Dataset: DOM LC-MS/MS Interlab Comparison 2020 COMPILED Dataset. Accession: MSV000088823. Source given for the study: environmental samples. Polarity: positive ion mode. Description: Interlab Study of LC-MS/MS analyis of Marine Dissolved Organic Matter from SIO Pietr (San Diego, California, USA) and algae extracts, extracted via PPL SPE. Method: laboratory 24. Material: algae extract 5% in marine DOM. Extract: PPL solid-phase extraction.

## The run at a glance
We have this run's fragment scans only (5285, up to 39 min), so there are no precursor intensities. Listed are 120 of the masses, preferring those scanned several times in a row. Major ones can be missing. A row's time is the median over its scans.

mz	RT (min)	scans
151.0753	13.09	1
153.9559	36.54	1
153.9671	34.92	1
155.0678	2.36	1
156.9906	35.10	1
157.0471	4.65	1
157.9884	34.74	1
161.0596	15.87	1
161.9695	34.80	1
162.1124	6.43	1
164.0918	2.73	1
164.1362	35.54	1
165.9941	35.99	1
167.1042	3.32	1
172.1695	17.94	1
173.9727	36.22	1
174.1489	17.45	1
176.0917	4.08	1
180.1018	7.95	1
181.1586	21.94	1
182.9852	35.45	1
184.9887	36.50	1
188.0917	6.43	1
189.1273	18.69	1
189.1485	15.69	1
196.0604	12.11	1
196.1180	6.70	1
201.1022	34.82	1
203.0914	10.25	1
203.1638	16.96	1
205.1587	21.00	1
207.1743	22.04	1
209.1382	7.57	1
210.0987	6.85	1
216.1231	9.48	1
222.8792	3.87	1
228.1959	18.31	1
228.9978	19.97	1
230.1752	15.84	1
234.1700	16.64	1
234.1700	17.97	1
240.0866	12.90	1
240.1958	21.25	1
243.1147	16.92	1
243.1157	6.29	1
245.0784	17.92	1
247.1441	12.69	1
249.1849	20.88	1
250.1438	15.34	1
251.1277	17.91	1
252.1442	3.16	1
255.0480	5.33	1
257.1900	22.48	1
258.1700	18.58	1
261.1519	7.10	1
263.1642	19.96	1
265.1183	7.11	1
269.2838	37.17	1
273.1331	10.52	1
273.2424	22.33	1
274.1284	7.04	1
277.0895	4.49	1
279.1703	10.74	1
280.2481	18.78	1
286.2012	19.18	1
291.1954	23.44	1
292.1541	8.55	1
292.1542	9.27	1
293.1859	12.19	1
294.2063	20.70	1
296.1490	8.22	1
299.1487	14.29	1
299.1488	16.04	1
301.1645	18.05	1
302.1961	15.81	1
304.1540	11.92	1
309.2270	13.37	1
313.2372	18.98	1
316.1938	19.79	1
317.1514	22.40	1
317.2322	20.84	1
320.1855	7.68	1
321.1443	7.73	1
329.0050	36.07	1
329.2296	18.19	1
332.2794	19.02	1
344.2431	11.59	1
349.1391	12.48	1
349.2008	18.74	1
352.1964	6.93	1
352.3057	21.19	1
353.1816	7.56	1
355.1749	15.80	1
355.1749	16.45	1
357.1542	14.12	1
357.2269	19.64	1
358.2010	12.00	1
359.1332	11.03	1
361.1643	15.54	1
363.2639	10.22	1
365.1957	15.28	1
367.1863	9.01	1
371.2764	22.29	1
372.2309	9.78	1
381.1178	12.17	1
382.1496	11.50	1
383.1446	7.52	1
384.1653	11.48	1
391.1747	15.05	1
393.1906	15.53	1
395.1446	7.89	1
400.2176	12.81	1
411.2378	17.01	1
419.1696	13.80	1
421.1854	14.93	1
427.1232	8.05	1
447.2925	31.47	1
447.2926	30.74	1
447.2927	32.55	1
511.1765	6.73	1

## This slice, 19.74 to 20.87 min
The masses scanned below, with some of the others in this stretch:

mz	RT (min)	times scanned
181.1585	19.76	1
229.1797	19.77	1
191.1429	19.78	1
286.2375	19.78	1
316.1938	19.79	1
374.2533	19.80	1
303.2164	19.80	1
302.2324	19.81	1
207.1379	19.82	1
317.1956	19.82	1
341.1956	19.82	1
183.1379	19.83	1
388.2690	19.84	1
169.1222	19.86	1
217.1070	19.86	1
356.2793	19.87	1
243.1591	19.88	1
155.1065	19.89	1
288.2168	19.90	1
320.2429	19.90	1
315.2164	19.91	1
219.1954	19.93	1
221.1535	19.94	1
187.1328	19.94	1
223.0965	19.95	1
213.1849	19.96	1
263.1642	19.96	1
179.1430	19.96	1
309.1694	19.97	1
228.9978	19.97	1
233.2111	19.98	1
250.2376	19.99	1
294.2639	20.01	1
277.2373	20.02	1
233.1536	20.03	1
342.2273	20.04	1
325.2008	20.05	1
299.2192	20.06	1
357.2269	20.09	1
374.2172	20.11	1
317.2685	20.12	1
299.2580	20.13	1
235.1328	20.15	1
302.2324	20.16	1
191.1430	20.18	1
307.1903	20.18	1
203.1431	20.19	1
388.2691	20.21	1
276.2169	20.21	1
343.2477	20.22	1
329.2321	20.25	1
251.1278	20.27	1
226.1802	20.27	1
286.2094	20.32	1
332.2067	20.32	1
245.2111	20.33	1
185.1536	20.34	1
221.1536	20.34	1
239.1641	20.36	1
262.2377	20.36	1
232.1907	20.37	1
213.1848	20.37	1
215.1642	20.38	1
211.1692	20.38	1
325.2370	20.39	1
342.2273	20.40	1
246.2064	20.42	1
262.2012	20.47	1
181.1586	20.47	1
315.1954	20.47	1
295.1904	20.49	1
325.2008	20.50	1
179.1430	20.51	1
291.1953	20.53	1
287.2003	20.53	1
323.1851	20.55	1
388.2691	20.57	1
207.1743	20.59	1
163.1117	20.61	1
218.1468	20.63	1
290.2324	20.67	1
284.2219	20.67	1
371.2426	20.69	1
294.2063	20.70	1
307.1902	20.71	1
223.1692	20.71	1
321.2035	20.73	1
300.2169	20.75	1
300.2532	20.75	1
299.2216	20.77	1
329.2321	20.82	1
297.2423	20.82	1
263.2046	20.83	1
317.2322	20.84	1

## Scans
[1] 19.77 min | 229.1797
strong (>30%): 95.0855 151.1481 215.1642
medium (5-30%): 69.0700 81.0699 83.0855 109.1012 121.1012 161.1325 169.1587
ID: Composition C13H25O3+; not identified further. Class: Fatty Acyls.
Peaks: m/z 215.1642 C12H23O3+ (loss of CH2); m/z 169.1587 C11H21O+ (loss of C2H4O2); m/z 161.1325 C12H17+; m/z 151.1481 C11H19+ (loss of C2H6O3); m/z 121.1012 C9H13+; m/z 109.1012 C8H13+; m/z 95.0855 C7H11+; m/z 83.0855 C6H11+; m/z 81.0699 C6H9+; m/z 69.0700 C5H9+

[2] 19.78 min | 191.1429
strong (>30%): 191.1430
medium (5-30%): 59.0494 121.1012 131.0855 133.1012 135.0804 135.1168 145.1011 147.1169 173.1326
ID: Composition C13H19O+; not identified further.
Peaks: m/z 191.1430 C13H19O+ precursor; m/z 173.1326 C13H17+ (loss of H2O); m/z 147.1169 C11H15+ (loss of C2H4O); m/z 145.1011 C11H13+ (loss of C2H6O); m/z 135.1168 C10H15+ (loss of C3H4O); m/z 135.0804 C9H11O+ (loss of C4H8); m/z 133.1012 C10H13+ (loss of C3H6O); m/z 131.0855 C10H11+ (loss of C3H8O); m/z 121.1012 C9H13+ (loss of C4H6O); m/z 59.0494 C3H7O+

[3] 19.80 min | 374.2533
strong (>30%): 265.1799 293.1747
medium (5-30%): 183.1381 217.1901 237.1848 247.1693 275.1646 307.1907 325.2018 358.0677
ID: Likely formula C19H32O6 ([M+NH4]+, ion C19H36NO6+).
Chance of each structure for C19H32O6 [M+NH4]+: CCCCCCCCCCC(C(=O)OC)C1(C(=O)OC)CCC(=O)O1 (0.11); dimethyl 6,12-dioxoheptadecanedioate, COC(=O)CCCCC(=O)CCCCCC(=O)CCCCC(=O)OC (0.07); not listed (0.82)
Peaks: m/z 325.2018 C18H29O5+; m/z 307.1907 C18H27O4+; m/z 293.1747 C17H25O4+; m/z 275.1646 C17H23O3+; m/z 265.1799 C16H25O3+; m/z 247.1693 C16H23O2+; m/z 237.1848 C15H25O2+; m/z 183.1381 C11H19O2+

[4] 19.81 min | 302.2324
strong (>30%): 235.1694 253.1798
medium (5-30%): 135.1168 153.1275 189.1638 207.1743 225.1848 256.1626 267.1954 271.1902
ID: Likely formula C16H28O4 ([M+NH4]+, ion C16H32NO4+).
Peaks: m/z 271.1902 C15H27O4+ (loss of CH5N); m/z 267.1954 C16H27O3+ (loss of H2O + NH3); m/z 253.1798 C15H25O3+; m/z 235.1694 C15H23O2+; m/z 225.1848 C14H25O2+ (loss of C2H7NO2); m/z 207.1743 C14H23O+; m/z 189.1638 C14H21+; m/z 153.1275 C10H17O+; m/z 135.1168 C10H15+

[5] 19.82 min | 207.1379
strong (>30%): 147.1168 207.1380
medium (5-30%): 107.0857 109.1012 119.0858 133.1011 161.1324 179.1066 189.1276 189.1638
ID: Composition C13H19O2+; not identified further.
Peaks: m/z 207.1380 C13H19O2+ precursor; m/z 189.1276 C13H17O+ (loss of H2O); m/z 179.1066 C11H15O2+ (loss of C2H4); m/z 161.1324 C12H17+ (loss of CH2O2); m/z 147.1168 C11H15+ (loss of C2H4O2); m/z 133.1011 C10H13+ (loss of C3H6O2); m/z 119.0858 C9H11+ (loss of C4H8O2); m/z 109.1012 C8H13+ (loss of C5H6O2); m/z 107.0857 C8H11+

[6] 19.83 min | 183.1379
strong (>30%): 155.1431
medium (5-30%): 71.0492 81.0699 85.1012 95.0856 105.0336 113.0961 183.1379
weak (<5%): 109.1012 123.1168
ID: Composition C11H19O2+; not identified further.
Peaks: m/z 183.1379 C11H19O2+ precursor; m/z 155.1431 C10H19O+ (loss of CO); m/z 123.1168 C9H15+ (loss of C2H4O2); m/z 113.0961 C7H13O+ (loss of C4H6O); m/z 95.0856 C7H11+ (loss of C4H8O2); m/z 85.1012 C6H13+ (loss of C5H6O2); m/z 81.0699 C6H9+; m/z 71.0492 C4H7O+

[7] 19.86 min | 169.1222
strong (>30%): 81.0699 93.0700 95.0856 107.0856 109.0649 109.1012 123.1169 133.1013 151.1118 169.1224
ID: Composition C10H17O2+; not identified further.
Peaks: m/z 169.1224 C10H17O2+ precursor; m/z 151.1118 C10H15O+ (loss of H2O); m/z 133.1013 C10H13+ (loss of 2 H2O); m/z 123.1169 C9H15+ (loss of CH2O2); m/z 109.1012 C8H13+ (loss of C2H4O2); m/z 109.0649 C7H9O+ (loss of C3H8O); m/z 107.0856 C8H11+ (loss of C2H6O2); m/z 95.0856 C7H11+ (loss of C3H6O2); m/z 93.0700 C7H9+ (loss of C3H8O2); m/z 81.0699 C6H9+ (loss of C4H8O2)

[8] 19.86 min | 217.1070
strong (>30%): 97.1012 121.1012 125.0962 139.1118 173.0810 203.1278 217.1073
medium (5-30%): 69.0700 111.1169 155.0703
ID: Composition C10H17O5+; not identified further.
Peaks: m/z 217.1073 C10H17O5+ precursor; m/z 173.0810 C8H13O4+ (loss of C2H4O); m/z 155.0703 C8H11O3+ (loss of C2H6O2); m/z 139.1118 C9H15O+ (loss of CH2O4); m/z 125.0962 C8H13O+ (loss of C2H4O4); m/z 121.1012 C9H13+ (loss of CH4O5); m/z 111.1169 C8H15+; m/z 97.1012 C7H13+; m/z 69.0700 C5H9+

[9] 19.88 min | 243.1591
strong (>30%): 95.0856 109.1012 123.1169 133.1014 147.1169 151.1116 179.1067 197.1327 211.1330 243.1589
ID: Likely formula C13H22O4 ([M+H]+, ion C13H23O4+).
Peaks: m/z 243.1589 C13H23O4+ precursor; m/z 211.1330 C12H19O3+ (loss of CH4O); m/z 179.1067 C11H15O2+; m/z 151.1116 C10H15O+ (loss of C3H8O3); m/z 147.1169 C11H15+; m/z 133.1014 C10H13+; m/z 123.1169 C9H15+; m/z 109.1012 C8H13+; m/z 95.0856 C7H11+

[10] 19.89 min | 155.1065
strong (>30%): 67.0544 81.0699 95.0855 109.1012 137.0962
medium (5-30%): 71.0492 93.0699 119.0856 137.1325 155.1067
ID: Composition C9H15O2+; not identified further.
Peaks: m/z 155.1067 C9H15O2+ precursor; m/z 137.0962 C9H13O+ (loss of H2O); m/z 119.0856 C9H11+ (loss of 2 H2O); m/z 109.1012 C8H13+ (loss of CH2O2); m/z 95.0855 C7H11+ (loss of C2H4O2); m/z 93.0699 C7H9+ (loss of C2H6O2); m/z 81.0699 C6H9+ (loss of C3H6O2); m/z 71.0492 C4H7O+ (loss of C5H8O); m/z 67.0544 C5H7+ (loss of C4H8O2)

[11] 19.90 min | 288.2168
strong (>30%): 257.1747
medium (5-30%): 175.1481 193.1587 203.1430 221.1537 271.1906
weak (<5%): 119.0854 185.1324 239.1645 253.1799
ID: Composition C15H30NO4+; not identified further.
Peaks: m/z 271.1906 C15H27O4+ (loss of NH3); m/z 257.1747 C14H25O4+ (loss of CH5N); m/z 221.1537 C14H21O2+; m/z 203.1430 C14H19O+; m/z 193.1587 C13H21O+; m/z 175.1481 C13H19+; m/z 119.0854 C9H11+

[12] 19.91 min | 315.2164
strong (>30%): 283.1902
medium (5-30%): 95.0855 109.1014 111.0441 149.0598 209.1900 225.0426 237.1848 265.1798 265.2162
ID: Likely formula C17H30O5 ([M+H]+, ion C17H31O5+).
Peaks: m/z 283.1902 C16H27O4+ (loss of CH4O); m/z 265.1798 C16H25O3+; m/z 237.1848 C15H25O2+ (loss of C2H6O3); m/z 209.1900 C14H25O+; m/z 149.0598 C9H9O2+; m/z 111.0441 C6H7O2+; m/z 109.1014 C8H13+; m/z 95.0855 C7H11+

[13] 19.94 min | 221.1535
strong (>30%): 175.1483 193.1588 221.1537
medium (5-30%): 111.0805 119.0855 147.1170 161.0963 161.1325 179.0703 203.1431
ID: Composition C14H21O2+; not identified further.
Peaks: m/z 221.1537 C14H21O2+ precursor; m/z 203.1431 C14H19O+ (loss of H2O); m/z 193.1588 C13H21O+ (loss of CO); m/z 175.1483 C13H19+ (loss of CH2O2); m/z 161.1325 C12H17+ (loss of C2H4O2); m/z 161.0963 C11H13O+ (loss of C3H8O); m/z 147.1170 C11H15+ (loss of C3H6O2); m/z 119.0855 C9H11+; m/z 111.0805 C7H11O+

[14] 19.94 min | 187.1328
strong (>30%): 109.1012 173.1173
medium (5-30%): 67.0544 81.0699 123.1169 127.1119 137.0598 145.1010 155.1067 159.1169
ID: Composition C10H19O3+; not identified further.
Peaks: m/z 173.1173 C9H17O3+ (loss of CH2); m/z 155.1067 C9H15O2+ (loss of CH4O); m/z 127.1119 C8H15O+ (loss of C2H4O2); m/z 123.1169 C9H15+ (loss of CH2O2 + H2O); m/z 109.1012 C8H13+ (loss of C2H6O3); m/z 81.0699 C6H9+; m/z 67.0544 C5H7+

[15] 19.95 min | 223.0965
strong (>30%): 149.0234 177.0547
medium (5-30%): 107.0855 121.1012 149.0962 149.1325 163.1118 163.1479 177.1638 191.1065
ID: Composition C12H15O4+; not identified further. Possibly formed in the source.
Peaks: m/z 177.0547 C10H9O3+ (loss of C2H6O); m/z 149.0962 C10H13O+ (loss of C2H2O3); m/z 149.0234 C8H5O3+ (loss of C4H10O); m/z 121.1012 C9H13+; m/z 107.0855 C8H11+

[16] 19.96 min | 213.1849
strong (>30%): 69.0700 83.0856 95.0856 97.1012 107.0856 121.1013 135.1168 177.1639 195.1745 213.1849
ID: Composition C13H25O2+; not identified further.
Peaks: m/z 213.1849 C13H25O2+ precursor; m/z 195.1745 C13H23O+ (loss of H2O); m/z 177.1639 C13H21+ (loss of 2 H2O); m/z 135.1168 C10H15+; m/z 107.0856 C8H11+; m/z 97.1012 C7H13+; m/z 95.0856 C7H11+; m/z 83.0856 C6H11+; m/z 69.0700 C5H9+

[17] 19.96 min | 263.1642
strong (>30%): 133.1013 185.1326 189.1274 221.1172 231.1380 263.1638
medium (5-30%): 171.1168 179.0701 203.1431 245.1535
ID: Composition C16H23O3+; not identified further.
Peaks: m/z 263.1638 C16H23O3+ precursor; m/z 245.1535 C16H21O2+ (loss of H2O); m/z 231.1380 C15H19O2+ (loss of CH4O); m/z 221.1172 C13H17O3+ (loss of C3H6); m/z 203.1431 C14H19O+ (loss of C2H4O2); m/z 189.1274 C13H17O+ (loss of C3H6O2); m/z 185.1326 C14H17+ (loss of C2H6O3); m/z 179.0701 C10H11O3+ (loss of C6H12); m/z 171.1168 C13H15+ (loss of C3H8O3); m/z 133.1013 C10H13+

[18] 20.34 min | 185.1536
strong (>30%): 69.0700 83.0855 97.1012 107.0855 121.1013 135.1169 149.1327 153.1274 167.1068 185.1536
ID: Composition C11H21O2+; not identified further.
Peaks: m/z 185.1536 C11H21O2+ precursor; m/z 153.1274 C10H17O+ (loss of CH4O); m/z 149.1327 C11H17+ (loss of 2 H2O); m/z 135.1169 C10H15+; m/z 121.1013 C9H13+; m/z 107.0855 C8H11+; m/z 97.1012 C7H13+ (loss of C4H8O2); m/z 83.0855 C6H11+; m/z 69.0700 C5H9+

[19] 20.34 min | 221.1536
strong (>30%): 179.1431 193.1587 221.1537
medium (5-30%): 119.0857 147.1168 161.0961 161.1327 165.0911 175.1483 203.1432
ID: Composition C14H21O2+; not identified further.
Peaks: m/z 221.1537 C14H21O2+ precursor; m/z 203.1432 C14H19O+ (loss of H2O); m/z 193.1587 C13H21O+ (loss of CO); m/z 179.1431 C12H19O+ (loss of C2H2O); m/z 175.1483 C13H19+ (loss of CH2O2); m/z 165.0911 C10H13O2+ (loss of C4H8); m/z 161.1327 C12H17+ (loss of C2H4O2); m/z 161.0961 C11H13O+ (loss of C3H8O); m/z 147.1168 C11H15+ (loss of C3H6O2); m/z 119.0857 C9H11+

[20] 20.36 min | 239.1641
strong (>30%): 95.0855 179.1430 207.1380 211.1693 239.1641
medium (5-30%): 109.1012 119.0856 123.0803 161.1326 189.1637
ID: Composition C14H23O3+; not identified further.
Peaks: m/z 239.1641 C14H23O3+ precursor; m/z 211.1693 C13H23O2+ (loss of CO); m/z 207.1380 C13H19O2+ (loss of CH4O); m/z 179.1430 C12H19O+ (loss of C2H4O2); m/z 161.1326 C12H17+ (loss of C2H6O3); m/z 123.0803 C8H11O+; m/z 119.0856 C9H11+; m/z 109.1012 C8H13+; m/z 95.0855 C7H11+

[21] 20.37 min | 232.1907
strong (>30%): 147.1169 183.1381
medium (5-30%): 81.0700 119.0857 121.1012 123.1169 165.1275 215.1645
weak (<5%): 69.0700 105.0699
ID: Composition C12H26NO3+; not identified further. Class: Fatty Acyls.
Peaks: m/z 215.1645 C12H23O3+ (loss of NH3); m/z 183.1381 C11H19O2+; m/z 165.1275 C11H17O+; m/z 147.1169 C11H15+; m/z 123.1169 C9H15+; m/z 121.1012 C9H13+; m/z 119.0857 C9H11+; m/z 105.0699 C8H9+; m/z 81.0700 C6H9+; m/z 69.0700 C5H9+

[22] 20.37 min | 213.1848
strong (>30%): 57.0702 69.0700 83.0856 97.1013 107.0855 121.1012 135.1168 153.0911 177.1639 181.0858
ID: Composition C13H25O2+; not identified further.
Peaks: m/z 177.1639 C13H21+ (loss of 2 H2O); m/z 135.1168 C10H15+; m/z 107.0855 C8H11+; m/z 97.1013 C7H13+; m/z 83.0856 C6H11+; m/z 69.0700 C5H9+; m/z 57.0702 C4H9+

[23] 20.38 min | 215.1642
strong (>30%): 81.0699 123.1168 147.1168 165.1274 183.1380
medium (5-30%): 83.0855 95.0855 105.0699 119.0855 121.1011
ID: Likely formula C12H22O3 ([M+H]+, ion C12H23O3+).
Peaks: m/z 183.1380 C11H19O2+ (loss of CH4O); m/z 165.1274 C11H17O+; m/z 147.1168 C11H15+; m/z 123.1168 C9H15+ (loss of C3H8O3); m/z 121.1011 C9H13+; m/z 119.0855 C9H11+; m/z 105.0699 C8H9+; m/z 95.0855 C7H11+; m/z 83.0855 C6H11+; m/z 81.0699 C6H9+

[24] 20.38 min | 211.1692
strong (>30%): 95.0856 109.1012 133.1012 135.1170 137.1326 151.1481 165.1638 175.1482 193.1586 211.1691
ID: Composition C13H23O2+; not identified further.
Peaks: m/z 211.1691 C13H23O2+ precursor; m/z 193.1586 C13H21O+ (loss of H2O); m/z 175.1482 C13H19+ (loss of 2 H2O); m/z 165.1638 C12H21+ (loss of CH2O2); m/z 151.1481 C11H19+ (loss of C2H4O2); m/z 137.1326 C10H17+ (loss of C3H6O2); m/z 135.1170 C10H15+ (loss of C3H8O2); m/z 133.1012 C10H13+; m/z 109.1012 C8H13+; m/z 95.0856 C7H11+

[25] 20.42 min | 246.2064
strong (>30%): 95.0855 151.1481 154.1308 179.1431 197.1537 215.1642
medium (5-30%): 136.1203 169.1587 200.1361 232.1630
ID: Likely formula C13H24O3 ([M+NH4]+, ion C13H28NO3+).
Peaks: m/z 215.1642 C12H23O3+ (loss of CH5N); m/z 197.1537 C12H21O2+; m/z 179.1431 C12H19O+; m/z 169.1587 C11H21O+ (loss of C2H7NO2); m/z 151.1481 C11H19+; m/z 95.0855 C7H11+

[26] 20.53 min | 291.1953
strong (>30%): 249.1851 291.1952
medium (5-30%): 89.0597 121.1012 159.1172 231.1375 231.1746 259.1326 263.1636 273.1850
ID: Composition C18H27O3+; not identified further.
Peaks: m/z 291.1952 C18H27O3+ precursor; m/z 273.1850 C18H25O2+ (loss of H2O); m/z 263.1636 C16H23O3+ (loss of C2H4); m/z 249.1851 C16H25O2+ (loss of C2H2O); m/z 231.1746 C16H23O+ (loss of C2H4O2); m/z 231.1375 C15H19O2+ (loss of C3H8O); m/z 159.1172 C12H15+; m/z 121.1012 C9H13+

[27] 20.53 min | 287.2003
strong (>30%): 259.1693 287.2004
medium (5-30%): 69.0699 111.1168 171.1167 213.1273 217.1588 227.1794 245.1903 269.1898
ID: Composition C19H27O2+; not identified further.
Peaks: m/z 287.2004 C19H27O2+ precursor; m/z 269.1898 C19H25O+ (loss of H2O); m/z 259.1693 C17H23O2+ (loss of C2H4); m/z 245.1903 C17H25O+ (loss of C2H2O); m/z 227.1794 C17H23+ (loss of C2H4O2); m/z 217.1588 C15H21O+ (loss of C4H6O); m/z 213.1273 C15H17O+ (loss of C4H10O); m/z 171.1167 C13H15+; m/z 111.1168 C8H15+; m/z 69.0699 C5H9+

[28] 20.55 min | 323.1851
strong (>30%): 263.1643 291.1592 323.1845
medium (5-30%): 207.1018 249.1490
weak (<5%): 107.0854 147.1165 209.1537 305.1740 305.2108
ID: Likely formula C18H26O5 ([M+H]+, ion C18H27O5+).
Peaks: m/z 323.1845 C18H27O5+ precursor; m/z 291.1592 C17H23O4+ (loss of CH4O); m/z 263.1643 C16H23O3+ (loss of C2H4O2); m/z 249.1490 C15H21O3+ (loss of C3H6O2); m/z 207.1018 C12H15O3+

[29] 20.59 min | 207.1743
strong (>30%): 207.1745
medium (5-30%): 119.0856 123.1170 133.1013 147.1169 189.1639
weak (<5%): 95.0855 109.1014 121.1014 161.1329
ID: Composition C14H23O+; not identified further.
Peaks: m/z 207.1745 C14H23O+ precursor; m/z 189.1639 C14H21+ (loss of H2O); m/z 161.1329 C12H17+ (loss of C2H6O); m/z 147.1169 C11H15+ (loss of C3H8O); m/z 133.1013 C10H13+ (loss of C4H10O); m/z 123.1170 C9H15+ (loss of C5H8O); m/z 121.1014 C9H13+ (loss of C5H10O); m/z 119.0856 C9H11+ (loss of C5H12O); m/z 109.1014 C8H13+ (loss of C6H10O); m/z 95.0855 C7H11+

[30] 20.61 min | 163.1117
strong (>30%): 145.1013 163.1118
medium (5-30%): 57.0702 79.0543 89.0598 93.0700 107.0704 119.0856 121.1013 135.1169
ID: Composition C11H15O+; not identified further.
Peaks: m/z 163.1118 C11H15O+ precursor; m/z 145.1013 C11H13+ (loss of H2O); m/z 135.1169 C10H15+ (loss of CO); m/z 121.1013 C9H13+ (loss of C2H2O); m/z 119.0856 C9H11+ (loss of C2H4O); m/z 93.0700 C7H9+ (loss of C4H6O); m/z 79.0543 C6H7+ (loss of C5H8O); m/z 57.0702 C4H9+

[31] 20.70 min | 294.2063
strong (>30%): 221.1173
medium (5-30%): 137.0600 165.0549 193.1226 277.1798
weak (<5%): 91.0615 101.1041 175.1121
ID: Composition C17H28NO3+; not identified further.
Peaks: m/z 277.1798 C17H25O3+ (loss of NH3); m/z 221.1173 C13H17O3+ (loss of C4H11N); m/z 193.1226 C12H17O2+; m/z 165.0549 C9H9O3+; m/z 137.0600 C8H9O2+

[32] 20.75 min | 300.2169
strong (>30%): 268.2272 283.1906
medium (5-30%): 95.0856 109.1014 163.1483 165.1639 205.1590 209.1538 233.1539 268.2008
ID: Composition C16H30NO4+; not identified further.
Peaks: m/z 283.1906 C16H27O4+ (loss of NH3); m/z 233.1539 C15H21O2+; m/z 209.1538 C13H21O2+ (loss of C3H9NO2); m/z 205.1590 C14H21O+; m/z 165.1639 C12H21+; m/z 163.1483 C12H19+; m/z 109.1014 C8H13+; m/z 95.0856 C7H11+

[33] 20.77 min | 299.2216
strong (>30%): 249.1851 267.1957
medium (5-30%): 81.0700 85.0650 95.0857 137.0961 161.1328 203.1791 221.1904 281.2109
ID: Likely formula C17H30O4 ([M+H]+, ion C17H31O4+).
Peaks: m/z 281.2109 C17H29O3+ (loss of H2O); m/z 267.1957 C16H27O3+ (loss of CH4O); m/z 249.1851 C16H25O2+; m/z 221.1904 C15H25O+ (loss of C2H6O3); m/z 203.1791 C15H23+; m/z 161.1328 C12H17+; m/z 137.0961 C9H13O+; m/z 95.0857 C7H11+; m/z 85.0650 C5H9O+; m/z 81.0700 C6H9+

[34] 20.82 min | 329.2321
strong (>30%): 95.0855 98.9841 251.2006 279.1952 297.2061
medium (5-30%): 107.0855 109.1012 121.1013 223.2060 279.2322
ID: Composition C18H33O5+; not identified further.
Peaks: m/z 297.2061 C17H29O4+ (loss of CH4O); m/z 279.1952 C17H27O3+; m/z 251.2006 C16H27O2+ (loss of C2H6O3); m/z 223.2060 C15H27O+; m/z 121.1013 C9H13+; m/z 109.1012 C8H13+; m/z 107.0855 C8H11+; m/z 95.0855 C7H11+

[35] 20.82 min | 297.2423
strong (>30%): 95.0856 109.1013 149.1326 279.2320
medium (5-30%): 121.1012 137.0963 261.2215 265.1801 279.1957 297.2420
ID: Composition C18H33O3+; not identified further.
Peaks: m/z 297.2420 C18H33O3+ precursor; m/z 279.2320 C18H31O2+ (loss of H2O); m/z 261.2215 C18H29O+ (loss of 2 H2O); m/z 149.1326 C11H17+; m/z 137.0963 C9H13O+; m/z 121.1012 C9H13+; m/z 109.1013 C8H13+; m/z 95.0856 C7H11+

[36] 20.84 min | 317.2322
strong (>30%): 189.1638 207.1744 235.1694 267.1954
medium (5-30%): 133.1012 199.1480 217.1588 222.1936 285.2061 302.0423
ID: Likely formula C17H32O5 ([M+H]+, ion C17H33O5+).
Peaks: m/z 285.2061 C16H29O4+ (loss of CH4O); m/z 267.1954 C16H27O3+; m/z 235.1694 C15H23O2+; m/z 217.1588 C15H21O+; m/z 207.1744 C14H23O+; m/z 199.1480 C15H19+; m/z 189.1638 C14H21+; m/z 133.1012 C10H13+

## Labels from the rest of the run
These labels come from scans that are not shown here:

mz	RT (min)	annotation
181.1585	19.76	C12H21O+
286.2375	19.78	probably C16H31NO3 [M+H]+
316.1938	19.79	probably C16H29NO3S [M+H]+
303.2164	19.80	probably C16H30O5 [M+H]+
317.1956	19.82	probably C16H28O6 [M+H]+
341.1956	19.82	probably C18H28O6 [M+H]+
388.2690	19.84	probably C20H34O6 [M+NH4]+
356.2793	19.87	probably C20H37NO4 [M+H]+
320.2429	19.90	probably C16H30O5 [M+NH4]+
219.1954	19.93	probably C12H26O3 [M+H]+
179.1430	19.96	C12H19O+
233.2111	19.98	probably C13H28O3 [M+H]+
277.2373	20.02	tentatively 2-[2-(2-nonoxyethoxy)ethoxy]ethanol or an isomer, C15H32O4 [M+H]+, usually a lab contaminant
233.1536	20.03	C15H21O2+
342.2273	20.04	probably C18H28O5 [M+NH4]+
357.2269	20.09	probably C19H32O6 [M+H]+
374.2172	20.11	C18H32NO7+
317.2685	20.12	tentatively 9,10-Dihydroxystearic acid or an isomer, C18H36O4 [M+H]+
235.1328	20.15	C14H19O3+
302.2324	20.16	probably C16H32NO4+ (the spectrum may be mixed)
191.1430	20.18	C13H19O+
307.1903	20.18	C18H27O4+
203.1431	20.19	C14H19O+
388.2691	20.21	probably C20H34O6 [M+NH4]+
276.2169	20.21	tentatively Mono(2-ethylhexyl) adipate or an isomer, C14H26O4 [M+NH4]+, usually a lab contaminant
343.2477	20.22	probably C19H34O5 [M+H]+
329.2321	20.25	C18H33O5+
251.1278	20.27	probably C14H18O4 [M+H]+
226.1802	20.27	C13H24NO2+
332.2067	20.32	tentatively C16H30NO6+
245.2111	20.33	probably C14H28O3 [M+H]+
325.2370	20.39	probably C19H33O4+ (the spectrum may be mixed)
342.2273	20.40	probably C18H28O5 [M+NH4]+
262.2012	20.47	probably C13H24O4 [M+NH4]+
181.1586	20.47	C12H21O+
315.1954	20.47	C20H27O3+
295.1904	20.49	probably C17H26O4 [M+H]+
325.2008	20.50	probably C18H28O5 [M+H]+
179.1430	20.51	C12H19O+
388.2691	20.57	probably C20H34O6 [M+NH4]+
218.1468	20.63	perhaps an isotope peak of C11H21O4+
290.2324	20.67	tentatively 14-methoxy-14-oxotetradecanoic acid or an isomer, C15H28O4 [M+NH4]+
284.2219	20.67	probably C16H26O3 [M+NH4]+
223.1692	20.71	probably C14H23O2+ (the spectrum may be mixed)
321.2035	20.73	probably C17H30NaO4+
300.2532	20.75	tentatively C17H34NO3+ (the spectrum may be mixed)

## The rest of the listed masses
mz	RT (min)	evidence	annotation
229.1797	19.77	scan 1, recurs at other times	C13H25O3+ (perhaps background, or a peak's tail)
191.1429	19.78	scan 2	C13H19O+
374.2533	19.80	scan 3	probably C19H32O6 [M+NH4]+, in a PEG-type series, so probably a contaminant
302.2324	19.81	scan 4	probably C16H28O4 [M+NH4]+
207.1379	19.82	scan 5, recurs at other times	C13H19O2+ (perhaps background, or a peak's tail)
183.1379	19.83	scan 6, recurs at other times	C11H19O2+ (perhaps background, or a peak's tail)
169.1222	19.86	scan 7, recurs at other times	C10H17O2+ (perhaps background, or a peak's tail)
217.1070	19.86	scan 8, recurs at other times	C10H17O5+ (perhaps background, or a peak's tail)
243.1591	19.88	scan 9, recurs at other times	probably C13H22O4 [M+H]+ (perhaps background, or a peak's tail)
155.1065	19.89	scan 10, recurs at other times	C9H15O2+ (perhaps background, or a peak's tail)
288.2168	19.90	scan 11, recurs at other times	C15H30NO4+ (perhaps background, or a peak's tail)
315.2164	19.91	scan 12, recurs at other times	probably C17H30O5 [M+H]+ (perhaps background, or a peak's tail)
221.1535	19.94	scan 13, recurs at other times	C14H21O2+ (perhaps background, or a peak's tail)
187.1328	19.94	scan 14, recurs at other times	C10H19O3+ (perhaps background, or a peak's tail)
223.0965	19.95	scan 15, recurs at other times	C12H15O4+ (perhaps background, or a peak's tail)
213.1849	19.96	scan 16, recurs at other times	C13H25O2+ (perhaps background, or a peak's tail)
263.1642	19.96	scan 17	C16H23O3+
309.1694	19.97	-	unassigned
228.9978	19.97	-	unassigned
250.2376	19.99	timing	probably [M+NH4]+ of the molecule that gives 233.2111 (C13H28O3)
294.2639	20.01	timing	probably [M+NH4]+ of the molecule that gives 277.2373 (tentatively 2-[2-(2-nonoxyethoxy)ethoxy]ethanol or an isomer), usually a lab contaminant
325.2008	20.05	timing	probably [M+H]+ of the molecule that gives 342.2273 (C18H28O5)
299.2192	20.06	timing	probably [M+Na]+ of the molecule that gives 277.2373 (tentatively 2-[2-(2-nonoxyethoxy)ethoxy]ethanol or an isomer), usually a lab contaminant
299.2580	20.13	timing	probably [M+H-H2O]+ of the molecule that gives 317.2685 (tentatively 9,10-Dihydroxystearic acid or an isomer)
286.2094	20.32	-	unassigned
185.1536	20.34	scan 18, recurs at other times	C11H21O2+ (perhaps background, or a peak's tail)
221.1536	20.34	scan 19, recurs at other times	C14H21O2+ (perhaps background, or a peak's tail)
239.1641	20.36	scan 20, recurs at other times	C14H23O3+ (perhaps background, or a peak's tail)
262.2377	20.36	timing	probably [M+NH4]+ of the molecule that gives 245.2111 (C14H28O3)
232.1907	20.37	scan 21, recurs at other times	C12H26NO3+ (perhaps background, or a peak's tail)
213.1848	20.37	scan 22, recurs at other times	C13H25O2+ (perhaps background, or a peak's tail)
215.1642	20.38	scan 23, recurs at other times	probably C12H22O3 [M+H]+ (perhaps background, or a peak's tail)
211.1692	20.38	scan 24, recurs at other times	C13H23O2+ (perhaps background, or a peak's tail)
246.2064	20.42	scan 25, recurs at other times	probably C13H24O3 [M+NH4]+ (perhaps background, or a peak's tail)
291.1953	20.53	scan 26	C18H27O3+
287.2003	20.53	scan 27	C19H27O2+
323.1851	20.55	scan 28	probably C18H26O5 [M+H]+
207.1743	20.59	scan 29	C14H23O+
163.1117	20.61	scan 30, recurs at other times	C11H15O+ (perhaps background, or a peak's tail)
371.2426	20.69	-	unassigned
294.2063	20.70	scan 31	C17H28NO3+
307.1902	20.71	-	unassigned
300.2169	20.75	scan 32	C16H30NO4+
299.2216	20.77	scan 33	probably C17H30O4 [M+H]+
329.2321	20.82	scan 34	C18H33O5+
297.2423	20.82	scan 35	C18H33O3+
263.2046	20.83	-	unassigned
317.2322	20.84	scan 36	probably C17H32O5 [M+H]+

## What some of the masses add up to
- At 19.98 min, 2 masses probably come from one molecule, C13H28O3: 233.2111 [M+H]+ and 250.2376 [M+NH4]+.
- At 20.02 min, 3 masses probably come from one molecule, tentatively 2-[2-(2-nonoxyethoxy)ethoxy]ethanol or an isomer (C15H32O4), usually a lab contaminant: 277.2373 [M+H]+, 299.2192 [M+Na]+ and 294.2639 [M+NH4]+.
- At 20.04 min, 2 masses probably come from one molecule, C18H28O5: 342.2273 [M+NH4]+ and 325.2008 [M+H]+.
- At 20.12 min, 2 masses probably come from one molecule, tentatively 9,10-Dihydroxystearic acid or an isomer (C18H36O4): 317.2685 [M+H]+ and 299.2580 [M+H-H2O]+.
- At 20.33 min, 2 masses probably come from one molecule, C14H28O3: 245.2111 [M+H]+ and 262.2377 [M+NH4]+.